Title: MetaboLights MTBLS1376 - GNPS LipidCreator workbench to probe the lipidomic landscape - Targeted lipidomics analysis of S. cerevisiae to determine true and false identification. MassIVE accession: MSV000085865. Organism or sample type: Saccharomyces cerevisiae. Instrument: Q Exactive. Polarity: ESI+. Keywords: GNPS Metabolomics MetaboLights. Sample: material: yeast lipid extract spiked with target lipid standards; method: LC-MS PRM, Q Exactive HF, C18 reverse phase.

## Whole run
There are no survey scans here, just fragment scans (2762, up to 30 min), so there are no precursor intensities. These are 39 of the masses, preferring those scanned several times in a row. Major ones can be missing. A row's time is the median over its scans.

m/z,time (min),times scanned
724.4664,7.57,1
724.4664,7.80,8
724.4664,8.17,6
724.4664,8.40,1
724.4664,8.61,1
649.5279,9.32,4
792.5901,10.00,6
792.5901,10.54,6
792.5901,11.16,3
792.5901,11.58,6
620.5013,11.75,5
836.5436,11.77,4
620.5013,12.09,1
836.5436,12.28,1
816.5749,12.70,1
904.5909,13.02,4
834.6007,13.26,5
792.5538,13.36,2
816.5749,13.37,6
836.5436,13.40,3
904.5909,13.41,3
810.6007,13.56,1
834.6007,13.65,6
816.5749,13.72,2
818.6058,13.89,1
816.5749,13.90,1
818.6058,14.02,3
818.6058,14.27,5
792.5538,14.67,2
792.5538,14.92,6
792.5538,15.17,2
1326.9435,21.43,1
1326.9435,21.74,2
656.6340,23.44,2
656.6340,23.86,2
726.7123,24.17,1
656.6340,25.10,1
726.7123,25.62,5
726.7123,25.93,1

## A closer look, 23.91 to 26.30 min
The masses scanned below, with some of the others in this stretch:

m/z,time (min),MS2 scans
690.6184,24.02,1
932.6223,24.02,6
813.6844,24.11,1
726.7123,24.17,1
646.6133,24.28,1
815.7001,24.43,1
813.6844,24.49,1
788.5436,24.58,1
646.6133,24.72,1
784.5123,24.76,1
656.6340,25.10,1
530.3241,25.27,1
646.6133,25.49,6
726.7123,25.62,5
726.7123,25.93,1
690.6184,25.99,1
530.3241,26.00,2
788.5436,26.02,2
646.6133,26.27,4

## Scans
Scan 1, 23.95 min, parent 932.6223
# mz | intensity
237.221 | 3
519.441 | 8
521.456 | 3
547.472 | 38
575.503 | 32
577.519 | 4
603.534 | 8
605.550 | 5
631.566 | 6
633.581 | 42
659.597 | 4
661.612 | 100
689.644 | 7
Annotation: Ion formula probably C49H91NO13P+. This spectrum alone may not be enough to confirm it. Confidence 0.63.

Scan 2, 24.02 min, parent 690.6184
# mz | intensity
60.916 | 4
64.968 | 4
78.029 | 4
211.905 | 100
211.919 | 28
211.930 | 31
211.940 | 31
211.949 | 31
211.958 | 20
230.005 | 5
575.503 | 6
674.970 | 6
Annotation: Likely inorganic or metal-containing ion. Confidence 0.80.

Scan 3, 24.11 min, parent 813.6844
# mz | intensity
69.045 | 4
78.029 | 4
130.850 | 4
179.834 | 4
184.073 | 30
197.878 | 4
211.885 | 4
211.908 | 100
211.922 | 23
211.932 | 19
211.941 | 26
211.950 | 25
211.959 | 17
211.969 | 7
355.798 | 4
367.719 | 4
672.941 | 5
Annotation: Ion formula probably C47H94N2O6P+. Some main peaks are unassigned, so the spectrum may be mixed.

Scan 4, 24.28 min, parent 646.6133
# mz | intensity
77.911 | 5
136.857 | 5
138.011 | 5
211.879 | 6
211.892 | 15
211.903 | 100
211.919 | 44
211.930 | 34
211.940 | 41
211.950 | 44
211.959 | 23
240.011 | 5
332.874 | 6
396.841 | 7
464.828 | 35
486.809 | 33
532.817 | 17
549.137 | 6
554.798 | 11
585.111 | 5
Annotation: Likely inorganic or metal-containing ion. Confidence 0.80.

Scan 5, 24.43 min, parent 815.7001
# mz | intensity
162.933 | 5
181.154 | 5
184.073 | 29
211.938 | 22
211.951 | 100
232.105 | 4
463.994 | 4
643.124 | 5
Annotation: Ion formula probably C47H96N2O6P+. Some main peaks are unassigned, so the spectrum may be mixed.

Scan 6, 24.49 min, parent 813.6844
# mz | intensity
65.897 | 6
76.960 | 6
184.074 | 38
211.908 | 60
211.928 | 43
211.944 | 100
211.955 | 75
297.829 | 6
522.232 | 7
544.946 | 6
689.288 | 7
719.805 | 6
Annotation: Ion formula probably C47H94N2O6P+. Some main peaks are unassigned, so the spectrum may be mixed.

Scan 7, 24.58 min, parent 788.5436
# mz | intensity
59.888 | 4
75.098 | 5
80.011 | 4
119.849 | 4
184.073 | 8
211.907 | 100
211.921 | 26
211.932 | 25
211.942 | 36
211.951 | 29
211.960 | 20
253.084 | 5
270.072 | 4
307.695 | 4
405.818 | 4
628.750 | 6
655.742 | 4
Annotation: Ion formula probably C42H79NO10P+. Some main peaks are unassigned, so the spectrum may be mixed.

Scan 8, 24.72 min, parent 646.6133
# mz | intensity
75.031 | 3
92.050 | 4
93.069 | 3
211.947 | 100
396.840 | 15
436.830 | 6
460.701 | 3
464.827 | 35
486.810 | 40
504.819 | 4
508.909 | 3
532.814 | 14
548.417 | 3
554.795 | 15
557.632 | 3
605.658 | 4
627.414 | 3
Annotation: Likely inorganic or metal-containing ion. Confidence 0.65.

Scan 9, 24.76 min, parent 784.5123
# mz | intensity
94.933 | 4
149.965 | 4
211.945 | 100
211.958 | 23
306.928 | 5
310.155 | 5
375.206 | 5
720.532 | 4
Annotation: Ion formula probably C42H75NO10P+. Some main peaks are unassigned, so the spectrum may be mixed.

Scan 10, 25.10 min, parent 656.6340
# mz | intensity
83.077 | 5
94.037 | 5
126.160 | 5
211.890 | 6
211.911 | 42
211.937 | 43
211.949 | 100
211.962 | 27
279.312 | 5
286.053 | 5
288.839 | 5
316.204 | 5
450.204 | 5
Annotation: Likely inorganic or metal-containing ion. Confidence 0.80.

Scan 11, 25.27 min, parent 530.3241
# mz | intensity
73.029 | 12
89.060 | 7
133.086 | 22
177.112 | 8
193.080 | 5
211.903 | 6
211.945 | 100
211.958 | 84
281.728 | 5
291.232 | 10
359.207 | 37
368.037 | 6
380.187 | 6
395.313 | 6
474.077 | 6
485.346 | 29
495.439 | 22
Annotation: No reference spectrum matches. Formula: undetermined. Fragments with one fitting formula: 133.086 C6H13O3+, 89.060 C4H9O2+, 73.029 C3H5O2+.

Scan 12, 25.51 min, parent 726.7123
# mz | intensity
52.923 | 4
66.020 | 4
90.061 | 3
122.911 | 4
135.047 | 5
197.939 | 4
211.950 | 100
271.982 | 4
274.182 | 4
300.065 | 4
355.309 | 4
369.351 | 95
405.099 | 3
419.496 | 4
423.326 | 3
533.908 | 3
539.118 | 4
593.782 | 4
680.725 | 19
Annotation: [M+NH4]+ of CE 22:0, C49H88O2 (rule-based lipid annotation).

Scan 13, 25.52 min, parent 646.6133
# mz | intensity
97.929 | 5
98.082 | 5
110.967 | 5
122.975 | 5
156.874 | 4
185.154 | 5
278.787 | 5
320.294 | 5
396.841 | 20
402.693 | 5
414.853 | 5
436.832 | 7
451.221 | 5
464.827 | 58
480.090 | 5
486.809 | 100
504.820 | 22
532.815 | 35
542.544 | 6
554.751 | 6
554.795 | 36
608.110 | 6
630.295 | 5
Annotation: Likely inorganic or metal-containing ion. Confidence 0.80.

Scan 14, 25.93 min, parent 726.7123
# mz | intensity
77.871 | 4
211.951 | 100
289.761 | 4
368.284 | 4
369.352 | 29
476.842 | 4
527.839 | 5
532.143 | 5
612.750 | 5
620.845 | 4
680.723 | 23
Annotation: Ion formula probably C49H92NO2+. This scan alone may not settle the call. Some main peaks are unassigned, so the spectrum may be mixed.

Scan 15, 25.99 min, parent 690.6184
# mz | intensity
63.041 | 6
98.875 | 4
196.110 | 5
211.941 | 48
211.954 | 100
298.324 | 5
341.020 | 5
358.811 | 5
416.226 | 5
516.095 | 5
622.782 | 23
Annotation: Likely inorganic or metal-containing ion. Confidence 0.80.

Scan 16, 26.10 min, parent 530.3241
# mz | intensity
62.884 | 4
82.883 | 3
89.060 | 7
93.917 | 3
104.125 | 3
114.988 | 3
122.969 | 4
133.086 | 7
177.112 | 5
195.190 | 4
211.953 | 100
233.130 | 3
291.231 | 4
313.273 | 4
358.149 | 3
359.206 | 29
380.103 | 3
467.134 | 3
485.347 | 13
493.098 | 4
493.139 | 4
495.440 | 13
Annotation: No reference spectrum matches. Formula: undetermined. Fragments with one fitting formula: 133.086 C6H13O3+, 89.060 C4H9O2+.

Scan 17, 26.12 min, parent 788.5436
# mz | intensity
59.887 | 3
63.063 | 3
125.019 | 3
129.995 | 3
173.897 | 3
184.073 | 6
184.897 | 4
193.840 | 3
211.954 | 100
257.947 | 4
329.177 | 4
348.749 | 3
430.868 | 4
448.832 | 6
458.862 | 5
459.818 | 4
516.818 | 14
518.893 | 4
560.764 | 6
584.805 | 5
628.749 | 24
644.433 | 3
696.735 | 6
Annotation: Ion formula probably C42H79NO10P+. Some main peaks are unassigned, so the spectrum may be mixed.

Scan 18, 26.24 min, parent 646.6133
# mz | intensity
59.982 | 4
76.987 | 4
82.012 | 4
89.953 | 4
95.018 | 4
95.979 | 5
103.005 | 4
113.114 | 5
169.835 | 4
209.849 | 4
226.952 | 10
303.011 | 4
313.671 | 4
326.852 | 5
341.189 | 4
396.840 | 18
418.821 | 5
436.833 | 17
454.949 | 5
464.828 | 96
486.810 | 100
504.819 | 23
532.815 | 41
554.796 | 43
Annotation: Likely inorganic or metal-containing ion. Confidence 0.80.

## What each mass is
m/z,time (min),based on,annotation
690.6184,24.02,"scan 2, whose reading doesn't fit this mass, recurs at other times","unknown (perhaps background, or a peak's tail)"
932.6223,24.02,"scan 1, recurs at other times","tentatively C49H91NO13P+ (perhaps background, or a peak's tail)"
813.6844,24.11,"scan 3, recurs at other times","tentatively C47H94N2O6P+ (the spectrum may be mixed) (perhaps background, or a peak's tail)"
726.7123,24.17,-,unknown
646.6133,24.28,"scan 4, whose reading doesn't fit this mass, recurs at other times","unknown (perhaps background, or a peak's tail)"
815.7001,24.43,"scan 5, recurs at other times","tentatively C47H96N2O6P+ (the spectrum may be mixed) (perhaps background, or a peak's tail)"
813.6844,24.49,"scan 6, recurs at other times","tentatively C47H94N2O6P+ (the spectrum may be mixed) (perhaps background, or a peak's tail)"
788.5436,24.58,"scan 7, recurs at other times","tentatively C42H79NO10P+ (the spectrum may be mixed) (perhaps background, or a peak's tail)"
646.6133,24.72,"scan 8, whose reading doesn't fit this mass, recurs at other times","unknown (perhaps background, or a peak's tail)"
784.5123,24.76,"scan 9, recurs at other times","tentatively C42H75NO10P+ (the spectrum may be mixed) (perhaps background, or a peak's tail)"
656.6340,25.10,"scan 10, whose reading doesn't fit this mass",unknown
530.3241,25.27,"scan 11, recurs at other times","unknown (perhaps background, or a peak's tail)"
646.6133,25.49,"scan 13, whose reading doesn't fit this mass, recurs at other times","unknown (perhaps background, or a peak's tail)"
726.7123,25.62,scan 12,"CE 22:0, C49H88O2 [M+NH4]+"
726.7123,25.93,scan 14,tentatively C49H92NO2+ (the spectrum may be mixed)
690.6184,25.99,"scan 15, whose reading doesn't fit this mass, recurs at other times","unknown (perhaps background, or a peak's tail)"
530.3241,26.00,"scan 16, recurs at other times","unknown (perhaps background, or a peak's tail)"
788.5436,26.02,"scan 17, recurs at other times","tentatively C42H79NO10P+ (the spectrum may be mixed) (perhaps background, or a peak's tail)"
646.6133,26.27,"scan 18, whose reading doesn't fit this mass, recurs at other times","unknown (perhaps background, or a peak's tail)"